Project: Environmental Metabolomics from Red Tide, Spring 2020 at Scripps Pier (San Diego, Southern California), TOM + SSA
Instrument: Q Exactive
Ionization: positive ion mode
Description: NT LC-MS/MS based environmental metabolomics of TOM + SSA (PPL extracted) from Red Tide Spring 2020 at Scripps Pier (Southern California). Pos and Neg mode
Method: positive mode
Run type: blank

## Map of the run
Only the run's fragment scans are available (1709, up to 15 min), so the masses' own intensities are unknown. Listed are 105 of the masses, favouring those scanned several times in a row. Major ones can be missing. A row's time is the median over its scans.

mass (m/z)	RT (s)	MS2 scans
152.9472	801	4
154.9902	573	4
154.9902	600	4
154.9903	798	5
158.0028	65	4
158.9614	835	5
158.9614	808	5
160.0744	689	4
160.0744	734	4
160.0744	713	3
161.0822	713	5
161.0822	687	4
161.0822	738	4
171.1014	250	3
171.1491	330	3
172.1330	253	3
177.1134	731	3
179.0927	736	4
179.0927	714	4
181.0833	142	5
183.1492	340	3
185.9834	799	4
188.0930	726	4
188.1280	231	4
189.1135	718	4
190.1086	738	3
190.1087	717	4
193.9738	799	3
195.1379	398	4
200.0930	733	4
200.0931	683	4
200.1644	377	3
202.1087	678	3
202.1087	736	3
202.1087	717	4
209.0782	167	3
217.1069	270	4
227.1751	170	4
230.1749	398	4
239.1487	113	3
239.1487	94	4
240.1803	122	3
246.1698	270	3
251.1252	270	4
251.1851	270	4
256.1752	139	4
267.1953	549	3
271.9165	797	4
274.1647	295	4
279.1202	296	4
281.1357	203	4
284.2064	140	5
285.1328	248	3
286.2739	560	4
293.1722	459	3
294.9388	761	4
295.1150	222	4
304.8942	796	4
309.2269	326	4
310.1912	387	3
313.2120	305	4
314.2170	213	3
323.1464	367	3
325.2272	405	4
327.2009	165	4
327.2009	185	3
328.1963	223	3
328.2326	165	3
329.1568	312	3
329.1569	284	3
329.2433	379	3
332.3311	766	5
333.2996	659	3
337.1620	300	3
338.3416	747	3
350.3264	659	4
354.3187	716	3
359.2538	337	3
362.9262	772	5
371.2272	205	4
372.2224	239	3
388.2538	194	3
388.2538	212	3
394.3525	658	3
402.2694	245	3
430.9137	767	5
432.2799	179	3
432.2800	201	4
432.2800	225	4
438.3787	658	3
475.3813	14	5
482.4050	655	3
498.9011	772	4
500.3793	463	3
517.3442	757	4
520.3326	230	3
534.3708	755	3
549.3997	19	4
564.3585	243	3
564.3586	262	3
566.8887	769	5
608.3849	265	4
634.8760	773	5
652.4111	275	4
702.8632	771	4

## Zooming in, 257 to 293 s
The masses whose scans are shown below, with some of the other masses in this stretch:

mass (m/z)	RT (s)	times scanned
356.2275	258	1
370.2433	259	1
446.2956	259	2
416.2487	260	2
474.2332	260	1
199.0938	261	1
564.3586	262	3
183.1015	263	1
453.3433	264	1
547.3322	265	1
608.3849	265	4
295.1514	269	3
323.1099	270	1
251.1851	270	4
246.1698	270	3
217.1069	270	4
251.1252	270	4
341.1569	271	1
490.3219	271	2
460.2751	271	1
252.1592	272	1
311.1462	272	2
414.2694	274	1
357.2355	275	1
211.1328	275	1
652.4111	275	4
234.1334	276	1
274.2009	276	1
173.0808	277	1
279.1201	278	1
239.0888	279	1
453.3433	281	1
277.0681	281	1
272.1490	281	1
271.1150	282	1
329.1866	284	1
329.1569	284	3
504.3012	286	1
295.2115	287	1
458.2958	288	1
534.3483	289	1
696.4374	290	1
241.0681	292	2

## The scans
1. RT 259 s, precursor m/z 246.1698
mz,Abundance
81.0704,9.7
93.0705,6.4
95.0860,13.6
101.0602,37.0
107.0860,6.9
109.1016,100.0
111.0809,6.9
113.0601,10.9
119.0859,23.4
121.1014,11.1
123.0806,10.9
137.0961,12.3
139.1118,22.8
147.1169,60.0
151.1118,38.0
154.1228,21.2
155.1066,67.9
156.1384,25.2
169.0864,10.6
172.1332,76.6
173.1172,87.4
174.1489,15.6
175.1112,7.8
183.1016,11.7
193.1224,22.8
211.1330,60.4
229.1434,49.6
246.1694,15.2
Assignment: Ion formula C12H24NO4+; adduct and structure open.
Fragment ions: m/z 81.0704 C6H9+; m/z 93.0705 C7H9+; m/z 95.0860 C7H11+; m/z 101.0602 C5H9O2+; m/z 107.0860 C8H11+; m/z 109.1016 C8H13+; m/z 111.0809 C7H11O+; m/z 113.0601 C6H9O2+; m/z 119.0859 C9H11+; m/z 121.1014 C9H13+; m/z 123.0806 C8H11O+; m/z 137.0961 C9H13O+; m/z 139.1118 C9H15O+; m/z 147.1169 C11H15+; m/z 151.1118 C10H15O+; m/z 154.1228 C9H16NO+ loss of C3H8O3; m/z 155.1066 C9H15O2+ loss of C3H9NO2; m/z 156.1384 C9H18NO+ loss of C3H6O3; m/z 169.0864 C9H13O3+; m/z 172.1332 C9H18NO2+ loss of C3H6O2; m/z 173.1172 C9H17O3+ loss of C3H7NO; m/z 174.1489 C9H20NO2+ loss of C3H4O2; m/z 183.1016 C10H15O3+; m/z 193.1224 C12H17O2+ loss of 2 H2O + NH3; m/z 211.1330 C12H19O3+ loss of H2O + NH3; m/z 229.1434 C12H21O4+ loss of NH3; m/z 246.1694 precursor

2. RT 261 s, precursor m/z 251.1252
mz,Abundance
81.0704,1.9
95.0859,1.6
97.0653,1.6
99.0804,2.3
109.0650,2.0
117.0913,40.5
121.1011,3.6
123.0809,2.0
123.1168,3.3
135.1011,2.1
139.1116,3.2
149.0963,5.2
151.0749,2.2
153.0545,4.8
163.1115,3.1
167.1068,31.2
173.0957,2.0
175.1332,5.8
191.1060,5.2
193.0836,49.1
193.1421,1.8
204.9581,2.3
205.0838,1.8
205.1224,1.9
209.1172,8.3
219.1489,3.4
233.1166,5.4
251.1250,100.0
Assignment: Ion C12H20NaO4+, likely [M+Na]+ of C12H20O4; structure open.
Fragment ions: m/z 99.0804 C6H11O+; m/z 109.0650 C7H9O+; m/z 117.0913 C6H13O2+; m/z 121.1011 C9H13+; m/z 123.0809 C8H11O+; m/z 123.1168 C9H15+; m/z 135.1011 C6H15O3+; m/z 139.1116 C9H15O+; m/z 149.0963 C10H13O+; m/z 151.0749 C9H11O2+; m/z 153.0545 C8H9O3+; m/z 163.1115 C11H15O+; m/z 167.1068 C10H15O2+ loss of C2H5NaO2; m/z 173.0957 C12H13O+; m/z 175.1332 C9H19O3+ loss of C3HNaO; m/z 193.0836 C9H14NaO3+ loss of C3H6O; m/z 209.1172 C12H17O3+; m/z 251.1250 precursor

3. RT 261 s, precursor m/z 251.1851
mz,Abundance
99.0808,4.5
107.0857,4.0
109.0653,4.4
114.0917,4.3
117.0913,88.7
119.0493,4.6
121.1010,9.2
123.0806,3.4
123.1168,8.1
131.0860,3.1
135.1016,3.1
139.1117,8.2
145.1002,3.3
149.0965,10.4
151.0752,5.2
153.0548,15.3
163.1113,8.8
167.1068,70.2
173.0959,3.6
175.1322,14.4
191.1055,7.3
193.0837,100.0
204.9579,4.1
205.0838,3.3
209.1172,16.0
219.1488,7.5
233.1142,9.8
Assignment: Ion formula probably C12H27O5+.
Candidates for C12H26O5 [M+H]+, with the chance of each: Tetrapropylene glycol, CC(O)COC(C)COC(C)COC(C)CO 18%; CC(O)COC(C)COCC(C)OCC(C)O 7%; 3,6,9,12,15-Pentaoxaheptadecane, CCOCCOCCOCCOCCOCC 4%; none of these 71%
Fragment ions: m/z 99.0808 C6H11O+; m/z 107.0857 C8H11+; m/z 109.0653 C7H9O+; m/z 117.0913 C6H13O2+; m/z 121.1010 C9H13+; m/z 123.1168 C9H15+; m/z 139.1117 C9H15O+; m/z 149.0965 C10H13O+; m/z 163.1113 C11H15O+; m/z 167.1068 C10H15O2+

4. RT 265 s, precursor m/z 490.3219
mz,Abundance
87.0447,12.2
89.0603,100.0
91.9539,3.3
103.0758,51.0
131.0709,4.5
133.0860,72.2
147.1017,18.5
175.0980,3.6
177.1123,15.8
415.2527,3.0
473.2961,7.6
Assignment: [M+NH4]+ of C21H44O11, probably COCCOCCOCCOCCOCCOCCOCCOCCOCCOCCO. Class: Organooxygen compounds.
Candidates for C21H44O11 [M+NH4]+, with the chance of each: COCCOCCOCCOCCOCCOCCOCCOCCOCCOCCO 75%; none of these 25%
Fragment ions: m/z 87.0447 C4H7O2+; m/z 89.0603 C4H9O2+; m/z 103.0758 C5H11O2+ from *CCOCCOC; m/z 131.0709 C6H11O3+; m/z 133.0860 C6H13O3+; m/z 147.1017 C7H15O3+ from *CCOCCOCCOC; m/z 177.1123 C8H17O4+; m/z 473.2961 C21H45O11+ loss of NH3

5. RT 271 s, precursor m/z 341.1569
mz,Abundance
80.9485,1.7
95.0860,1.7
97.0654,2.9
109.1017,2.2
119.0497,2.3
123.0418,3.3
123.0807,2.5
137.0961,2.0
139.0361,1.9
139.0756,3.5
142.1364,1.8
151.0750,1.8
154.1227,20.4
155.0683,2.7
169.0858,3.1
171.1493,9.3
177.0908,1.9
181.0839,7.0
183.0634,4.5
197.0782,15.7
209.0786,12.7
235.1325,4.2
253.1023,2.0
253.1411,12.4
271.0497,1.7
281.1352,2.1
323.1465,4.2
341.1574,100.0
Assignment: Ion formula probably C15H26NaO7+.
Fragment ions: m/z 95.0860 C7H11+; m/z 97.0654 C6H9O+; m/z 109.1017 C8H13+; m/z 119.0497 C8H7O+; m/z 123.0418 C5H8NaO2+; m/z 123.0807 C8H11O+; m/z 137.0961 C9H13O+; m/z 139.0361 C5H8NaO3+; m/z 139.0756 C8H11O2+; m/z 151.0750 C9H11O2+; m/z 155.0683 C6H12NaO3+; m/z 169.0858 C9H13O3+; m/z 177.0908 C11H13O2+; m/z 181.0839 C8H14NaO3+; m/z 183.0634 C7H12NaO4+; m/z 197.0782 C8H14NaO4+; m/z 209.0786 C9H14NaO4+; m/z 253.1411 C12H22NaO4+ loss of C3H4O3; m/z 341.1574 precursor

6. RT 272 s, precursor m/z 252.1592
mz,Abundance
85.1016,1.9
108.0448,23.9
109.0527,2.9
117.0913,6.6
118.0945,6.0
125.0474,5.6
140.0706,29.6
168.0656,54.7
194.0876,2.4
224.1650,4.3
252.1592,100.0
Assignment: Ion C14H22NO3+, likely [M+H]+ of C14H21NO3; structure open.
Fragment ions: m/z 108.0448 C6H6NO+; m/z 117.0913 C6H13O2+; m/z 125.0474 C6H7NO2+•; m/z 140.0706 C7H10NO2+; m/z 168.0656 C8H10NO3+ loss of C6H12; m/z 224.1650 C13H22NO2+ loss of CO; m/z 252.1592 precursor

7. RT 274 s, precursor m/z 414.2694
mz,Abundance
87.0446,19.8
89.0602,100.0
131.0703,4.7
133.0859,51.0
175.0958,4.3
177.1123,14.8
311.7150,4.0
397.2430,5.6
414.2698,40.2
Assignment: Ion formula C18H40NO9+; adduct and structure open. Class: Organooxygen compounds.
Candidates, with the chance of each: C=COCCOCCOCCOCCOCCOCCOCCOCCO as [M+NH4]+ 45%; NCCOCCOCCOCCOCCOCCOCCOCCOCCO as [M+H]+ 21%; CCCC(=O)OCCOCCOCCOCCOCCOCCOCCO as [M+NH4]+ 4%; none of these 30%
Fragment ions: m/z 87.0446 C4H7O2+; m/z 89.0602 C4H9O2+; m/z 131.0703 C6H11O3+; m/z 133.0859 C6H13O3+; m/z 177.1123 C8H17O4+; m/z 414.2698 precursor

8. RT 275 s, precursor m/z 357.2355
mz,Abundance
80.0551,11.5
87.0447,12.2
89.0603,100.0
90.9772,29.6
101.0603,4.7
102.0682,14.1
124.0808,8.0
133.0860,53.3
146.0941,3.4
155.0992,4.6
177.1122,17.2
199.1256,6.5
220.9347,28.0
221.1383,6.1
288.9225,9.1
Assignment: By mass alone: 133.0860 C6H13O3+, 89.0603 C4H9O2+, 87.0447 C4H7O2+. Commonly read as 133.0860 (polyethylene glycol unit), 89.0603 (polyethylene glycol unit), though other structures fit.

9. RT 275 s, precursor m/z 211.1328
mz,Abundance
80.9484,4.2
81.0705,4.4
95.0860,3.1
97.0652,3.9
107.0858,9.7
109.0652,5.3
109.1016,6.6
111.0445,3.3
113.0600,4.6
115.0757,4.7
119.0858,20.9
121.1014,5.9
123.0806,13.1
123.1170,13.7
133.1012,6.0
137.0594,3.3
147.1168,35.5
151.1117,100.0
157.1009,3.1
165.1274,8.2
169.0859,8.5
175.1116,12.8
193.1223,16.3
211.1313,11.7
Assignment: Ion formula C12H19O3+; adduct and structure open.
Fragment ions: m/z 81.0705 C6H9+; m/z 107.0858 C8H11+; m/z 109.0652 C7H9O+; m/z 109.1016 C8H13+; m/z 113.0600 C6H9O2+ loss of C6H10O; m/z 115.0757 C6H11O2+ loss of C6H8O; m/z 119.0858 C9H11+ loss of C3H8O3; m/z 121.1014 C9H13+ loss of C3H6O3; m/z 123.0806 C8H11O+ loss of C4H8O2; m/z 123.1170 C9H15+ loss of C3H4O3; m/z 133.1012 C10H13+ loss of C2H6O3; m/z 147.1168 C11H15+ loss of CH2O2 + H2O; m/z 151.1117 C10H15O+ loss of C2H4O2; m/z 165.1274 C11H17O+ loss of CH2O2; m/z 169.0859 C9H13O3+ loss of C3H6; m/z 175.1116 C12H15O+ loss of 2 H2O; m/z 193.1223 C12H17O2+ loss of H2O; m/z 211.1313 precursor

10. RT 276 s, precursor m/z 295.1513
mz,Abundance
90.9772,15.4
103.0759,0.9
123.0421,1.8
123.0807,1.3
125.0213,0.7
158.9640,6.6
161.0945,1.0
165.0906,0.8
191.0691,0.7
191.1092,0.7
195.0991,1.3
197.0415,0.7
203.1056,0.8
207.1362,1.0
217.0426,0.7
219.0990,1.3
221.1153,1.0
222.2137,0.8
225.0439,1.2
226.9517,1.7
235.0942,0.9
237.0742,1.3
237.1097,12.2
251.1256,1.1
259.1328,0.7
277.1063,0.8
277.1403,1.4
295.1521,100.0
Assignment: Ion formula C14H24NaO5+; adduct and structure open. Another ion of the same compound would help confirm this.

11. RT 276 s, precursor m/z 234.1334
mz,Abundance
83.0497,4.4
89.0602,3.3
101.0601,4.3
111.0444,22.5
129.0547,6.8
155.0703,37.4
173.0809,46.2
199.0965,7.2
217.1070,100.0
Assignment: Ion formula C10H20NO5+; adduct and structure open.
Fragment ions: m/z 83.0497 C5H7O+; m/z 101.0601 C5H9O2+; m/z 111.0444 C6H7O2+; m/z 129.0547 C6H9O3+; m/z 155.0703 C8H11O3+; m/z 173.0809 C8H13O4+ loss of C2H7NO; m/z 199.0965 C10H15O4+ loss of H2O + NH3; m/z 217.1070 C10H17O5+ loss of NH3

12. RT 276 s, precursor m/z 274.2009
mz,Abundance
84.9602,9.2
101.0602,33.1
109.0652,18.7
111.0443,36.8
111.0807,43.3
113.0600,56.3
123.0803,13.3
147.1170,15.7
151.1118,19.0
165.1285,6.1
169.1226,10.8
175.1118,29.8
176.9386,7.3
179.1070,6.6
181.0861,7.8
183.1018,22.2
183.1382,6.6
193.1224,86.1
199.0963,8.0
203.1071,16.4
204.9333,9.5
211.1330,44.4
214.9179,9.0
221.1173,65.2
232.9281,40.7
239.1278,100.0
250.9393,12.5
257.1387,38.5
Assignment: Ion C14H28NO4+, likely [M+NH4]+ of C14H24O4; structure open.
Fragment ions: m/z 101.0602 C5H9O2+; m/z 109.0652 C7H9O+; m/z 111.0443 C6H7O2+; m/z 111.0807 C7H11O+; m/z 113.0600 C6H9O2+; m/z 123.0803 C8H11O+; m/z 147.1170 C11H15+; m/z 165.1285 C11H17O+; m/z 169.1226 C10H17O2+; m/z 175.1118 C12H15O+; m/z 179.1070 C11H15O2+; m/z 183.1382 C11H19O2+ loss of C3H9NO2; m/z 193.1224 C12H17O2+; m/z 211.1330 C12H19O3+

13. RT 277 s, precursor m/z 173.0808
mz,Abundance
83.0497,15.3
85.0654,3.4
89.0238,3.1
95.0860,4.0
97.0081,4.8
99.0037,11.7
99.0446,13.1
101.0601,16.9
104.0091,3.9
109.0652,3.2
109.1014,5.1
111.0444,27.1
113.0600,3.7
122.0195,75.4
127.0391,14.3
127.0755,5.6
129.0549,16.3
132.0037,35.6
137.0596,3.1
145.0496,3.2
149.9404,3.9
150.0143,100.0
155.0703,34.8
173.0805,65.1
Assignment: Ion formula C8H13O4+; adduct and structure open. May be an in-source fragment. Some main peaks are unassigned, so the spectrum may be mixed.

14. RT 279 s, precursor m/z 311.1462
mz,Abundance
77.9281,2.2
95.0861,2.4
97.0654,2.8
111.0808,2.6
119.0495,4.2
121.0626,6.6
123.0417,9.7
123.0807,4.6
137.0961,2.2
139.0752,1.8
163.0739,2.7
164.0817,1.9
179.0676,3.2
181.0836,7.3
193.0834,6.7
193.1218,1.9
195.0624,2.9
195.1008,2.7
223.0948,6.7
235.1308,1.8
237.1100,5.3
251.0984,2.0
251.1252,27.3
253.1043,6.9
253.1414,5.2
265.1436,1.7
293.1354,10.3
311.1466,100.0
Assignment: Ion C14H24NaO6+, likely [M+Na]+ of C14H24O6; structure open.
Fragment ions: m/z 95.0861 C7H11+; m/z 97.0654 C6H9O+; m/z 111.0808 C7H11O+; m/z 119.0495 C8H7O+; m/z 121.0626 C6H10NaO+; m/z 123.0417 C5H8NaO2+; m/z 123.0807 C8H11O+; m/z 137.0961 C9H13O+; m/z 139.0752 C8H11O2+; m/z 163.0739 C8H12NaO2+; m/z 179.0676 C8H12NaO3+; m/z 181.0836 C8H14NaO3+; m/z 193.0834 C9H14NaO3+; m/z 195.1008 C9H16NaO3+; m/z 223.0948 C10H16NaO4+ loss of C4H8O2; m/z 235.1308 C12H20NaO3+ loss of C2H4O3; m/z 237.1100 C11H18NaO4+ loss of C3H6O2; m/z 251.1252 C12H20NaO4+ loss of C2H4O2; m/z 253.1414 C12H22NaO4+ loss of C2H2O2; m/z 311.1466 precursor

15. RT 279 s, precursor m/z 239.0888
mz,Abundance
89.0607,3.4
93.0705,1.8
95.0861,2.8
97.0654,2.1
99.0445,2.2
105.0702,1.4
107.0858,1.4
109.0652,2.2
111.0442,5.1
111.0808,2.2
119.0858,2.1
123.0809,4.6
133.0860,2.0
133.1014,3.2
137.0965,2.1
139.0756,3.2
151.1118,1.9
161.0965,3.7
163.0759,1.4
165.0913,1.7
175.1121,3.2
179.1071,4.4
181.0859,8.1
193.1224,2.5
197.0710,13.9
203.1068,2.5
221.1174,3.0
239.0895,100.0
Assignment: Ion C10H16NaO5+, likely [M+Na]+ of C10H16O5; structure open. This scan alone may not settle the call.
Fragment ions: m/z 89.0607 C4H9O2+; m/z 93.0705 C7H9+; m/z 95.0861 C7H11+; m/z 97.0654 C6H9O+; m/z 99.0445 C5H7O2+; m/z 105.0702 C8H9+; m/z 107.0858 C8H11+; m/z 109.0652 C7H9O+; m/z 111.0442 C6H7O2+; m/z 111.0808 C7H11O+; m/z 119.0858 C9H11+; m/z 123.0809 C8H11O+; m/z 133.0860 C6H13O3+; m/z 137.0965 C9H13O+; m/z 139.0756 C8H11O2+; m/z 163.0759 C10H11O2+; m/z 165.0913 C10H13O2+; m/z 181.0859 C10H13O3+; m/z 239.0895 precursor

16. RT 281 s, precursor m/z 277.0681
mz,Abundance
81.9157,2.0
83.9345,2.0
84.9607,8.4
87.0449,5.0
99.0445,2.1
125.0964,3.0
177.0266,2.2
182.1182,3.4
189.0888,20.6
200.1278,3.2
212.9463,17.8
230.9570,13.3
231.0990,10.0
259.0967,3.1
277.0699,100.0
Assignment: By mass alone: 125.0964 C8H13O+, 99.0445 C5H7O2+.

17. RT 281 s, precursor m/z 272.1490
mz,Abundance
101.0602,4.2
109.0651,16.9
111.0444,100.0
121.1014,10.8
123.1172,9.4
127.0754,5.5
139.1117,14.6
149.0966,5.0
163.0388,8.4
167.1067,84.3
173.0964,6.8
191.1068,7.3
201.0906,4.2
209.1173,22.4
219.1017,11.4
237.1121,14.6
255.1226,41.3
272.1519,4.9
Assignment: Ion C13H22NO5+, likely [M+NH4]+ of C13H18O5; structure open.
Fragment ions: m/z 101.0602 C5H9O2+; m/z 109.0651 C7H9O+; m/z 111.0444 C6H7O2+; m/z 121.1014 C9H13+; m/z 123.1172 C9H15+; m/z 127.0754 C7H11O2+; m/z 139.1117 C9H15O+; m/z 149.0966 C10H13O+; m/z 167.1067 C10H15O2+; m/z 173.0964 C12H13O+; m/z 191.1068 C12H15O2+; m/z 209.1173 C12H17O3+ loss of CH5NO2; m/z 219.1017 C13H15O3+ loss of 2 H2O + NH3; m/z 237.1121 C13H17O4+ loss of H2O + NH3; m/z 272.1519 precursor

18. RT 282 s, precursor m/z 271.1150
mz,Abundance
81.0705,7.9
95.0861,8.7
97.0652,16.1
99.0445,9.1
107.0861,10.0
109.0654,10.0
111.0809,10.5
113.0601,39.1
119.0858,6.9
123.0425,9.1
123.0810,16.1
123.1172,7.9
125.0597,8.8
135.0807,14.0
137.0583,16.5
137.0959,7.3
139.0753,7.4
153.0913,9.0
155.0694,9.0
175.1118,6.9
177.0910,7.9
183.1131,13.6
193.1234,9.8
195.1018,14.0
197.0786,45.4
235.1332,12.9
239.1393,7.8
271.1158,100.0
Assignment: Ion formula probably C11H20NaO6+. Another ion of the same compound would help confirm this.
Fragment ions: m/z 81.0705 C6H9+; m/z 95.0861 C7H11+; m/z 97.0652 C6H9O+; m/z 99.0445 C5H7O2+; m/z 107.0861 C8H11+; m/z 109.0654 C7H9O+; m/z 111.0809 C7H11O+; m/z 113.0601 C6H9O2+; m/z 119.0858 C9H11+; m/z 123.0425 C5H8NaO2+; m/z 123.0810 C8H11O+; m/z 123.1172 C9H15+; m/z 125.0597 C7H9O2+; m/z 135.0807 C9H11O+; m/z 137.0583 C6H10NaO2+; m/z 137.0959 C9H13O+; m/z 139.0753 C8H11O2+; m/z 153.0913 C9H13O2+; m/z 155.0694 C6H12NaO3+; m/z 177.0910 C11H13O2+; m/z 195.1018 C11H15O3+; m/z 197.0786 C8H14NaO4+ loss of C3H6O2; m/z 271.1158 precursor

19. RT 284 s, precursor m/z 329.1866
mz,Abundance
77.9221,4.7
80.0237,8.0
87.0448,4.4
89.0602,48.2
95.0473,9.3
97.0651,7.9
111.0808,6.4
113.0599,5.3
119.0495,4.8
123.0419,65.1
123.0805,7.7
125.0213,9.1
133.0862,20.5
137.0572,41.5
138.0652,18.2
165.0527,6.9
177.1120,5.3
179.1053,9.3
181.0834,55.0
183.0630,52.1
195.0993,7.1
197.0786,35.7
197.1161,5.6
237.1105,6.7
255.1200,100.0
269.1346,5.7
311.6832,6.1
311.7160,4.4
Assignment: By mass alone: 133.0862 C6H13O3+, 123.0805 C8H11O+, 113.0599 C6H9O2+, 111.0808 C7H11O+, 97.0651 C6H9O+, 89.0602 C4H9O2+. Commonly read as 133.0862 (polyethylene glycol unit), 89.0602 (polyethylene glycol unit), though other structures fit.

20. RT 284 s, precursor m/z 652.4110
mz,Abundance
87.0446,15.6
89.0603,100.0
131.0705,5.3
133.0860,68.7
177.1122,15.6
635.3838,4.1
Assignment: Level 3: C28H58O15 | [M+NH4]+ | HO-PEG14-OH or isomer | OCCOCCOCCOCCOCCOCCOCCOCCOCCOCCOCCOCCOCCOCCO.
Fragment ions: m/z 87.0446 C4H7O2+; m/z 89.0603 C4H9O2+; m/z 131.0705 C6H11O3+; m/z 133.0860 C6H13O3+; m/z 177.1122 C8H17O4+

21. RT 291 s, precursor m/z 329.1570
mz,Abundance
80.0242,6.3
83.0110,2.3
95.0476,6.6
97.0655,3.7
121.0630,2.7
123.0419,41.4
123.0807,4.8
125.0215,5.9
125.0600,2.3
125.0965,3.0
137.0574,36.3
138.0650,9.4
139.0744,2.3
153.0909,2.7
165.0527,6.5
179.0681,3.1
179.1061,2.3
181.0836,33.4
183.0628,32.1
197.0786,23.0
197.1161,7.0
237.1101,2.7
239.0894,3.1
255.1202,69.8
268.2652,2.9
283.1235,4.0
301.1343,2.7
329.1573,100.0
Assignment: Ion C14H26NaO7+, likely [M+Na]+ of C14H26O7; structure open.
Fragment ions: m/z 95.0476 C4H8NaO+; m/z 97.0655 C6H9O+; m/z 123.0419 C5H8NaO2+; m/z 123.0807 C8H11O+; m/z 125.0215 C4H6NaO3+; m/z 125.0965 C8H13O+; m/z 137.0574 C6H10NaO2+; m/z 165.0527 C7H10NaO3+; m/z 179.0681 C8H12NaO3+; m/z 181.0836 C8H14NaO3+; m/z 183.0628 C7H12NaO4+; m/z 197.0786 C8H14NaO4+; m/z 197.1161 C9H18NaO3+; m/z 239.0894 C10H16NaO5+ loss of C4H10O2; m/z 329.1573 precursor

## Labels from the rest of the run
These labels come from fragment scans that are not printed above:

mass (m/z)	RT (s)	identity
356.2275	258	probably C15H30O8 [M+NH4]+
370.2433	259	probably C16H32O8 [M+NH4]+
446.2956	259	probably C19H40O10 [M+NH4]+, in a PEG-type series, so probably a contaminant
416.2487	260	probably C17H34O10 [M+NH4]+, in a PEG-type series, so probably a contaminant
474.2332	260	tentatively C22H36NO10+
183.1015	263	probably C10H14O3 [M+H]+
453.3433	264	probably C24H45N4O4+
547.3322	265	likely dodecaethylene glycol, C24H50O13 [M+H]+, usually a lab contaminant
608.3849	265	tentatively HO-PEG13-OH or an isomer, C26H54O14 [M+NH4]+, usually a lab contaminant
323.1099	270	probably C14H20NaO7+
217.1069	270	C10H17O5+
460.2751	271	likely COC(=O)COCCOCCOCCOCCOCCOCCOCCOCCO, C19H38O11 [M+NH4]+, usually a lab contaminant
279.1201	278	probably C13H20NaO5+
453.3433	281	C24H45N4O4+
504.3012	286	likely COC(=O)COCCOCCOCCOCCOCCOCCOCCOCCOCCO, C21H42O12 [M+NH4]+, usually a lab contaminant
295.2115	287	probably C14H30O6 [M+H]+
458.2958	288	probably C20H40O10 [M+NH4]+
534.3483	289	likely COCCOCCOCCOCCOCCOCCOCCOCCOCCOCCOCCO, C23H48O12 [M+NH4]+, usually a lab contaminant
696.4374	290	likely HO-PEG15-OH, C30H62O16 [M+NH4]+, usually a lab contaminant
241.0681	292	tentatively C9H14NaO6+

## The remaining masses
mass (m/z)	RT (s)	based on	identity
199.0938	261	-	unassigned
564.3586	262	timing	probably [M+NH4]+ of the molecule that gives 547.3322 (likely dodecaethylene glycol), usually a lab contaminant
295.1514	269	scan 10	probably C14H24NaO5+
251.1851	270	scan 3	tentatively C12H27O5+
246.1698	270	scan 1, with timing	probably [M+NH4]+ of the molecule that gives 251.1252 (C12H20O4)
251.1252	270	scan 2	probably C12H20O4 [M+Na]+
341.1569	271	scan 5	tentatively C15H26NaO7+
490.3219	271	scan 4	likely COCCOCCOCCOCCOCCOCCOCCOCCOCCOCCO, C21H44O11 [M+NH4]+, usually a lab contaminant
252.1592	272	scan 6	probably C14H21NO3 [M+H]+
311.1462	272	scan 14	probably C14H24O6 [M+Na]+
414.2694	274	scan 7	C18H40NO9+
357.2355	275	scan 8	unassigned
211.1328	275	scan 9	C12H19O3+
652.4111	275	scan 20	tentatively HO-PEG14-OH or an isomer, C28H58O15 [M+NH4]+, usually a lab contaminant
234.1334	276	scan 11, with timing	probably [M+NH4]+ of the molecule that gives 239.0888 (C10H16O5)
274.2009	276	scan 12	probably C14H24O4 [M+NH4]+
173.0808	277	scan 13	probably C8H13O4+ (the spectrum may be mixed)
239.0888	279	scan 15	probably C10H16O5 [M+Na]+
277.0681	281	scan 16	unassigned
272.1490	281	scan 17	probably C13H18O5 [M+NH4]+
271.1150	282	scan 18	tentatively C11H20NaO6+
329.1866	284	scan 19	unassigned
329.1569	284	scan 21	probably C14H26O7 [M+Na]+

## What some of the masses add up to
- At 265 s, 2 masses probably come from one molecule, likely dodecaethylene glycol (C24H50O13), usually a lab contaminant: 547.3322 [M+H]+ and 564.3586 [M+NH4]+.
- At 270 s, 2 masses probably come from one molecule, C12H20O4: 251.1252 [M+Na]+ and 246.1698 [M+NH4]+.
- At 279 s, 2 masses probably come from one molecule, C10H16O5: 239.0888 [M+Na]+ and 234.1334 [M+NH4]+.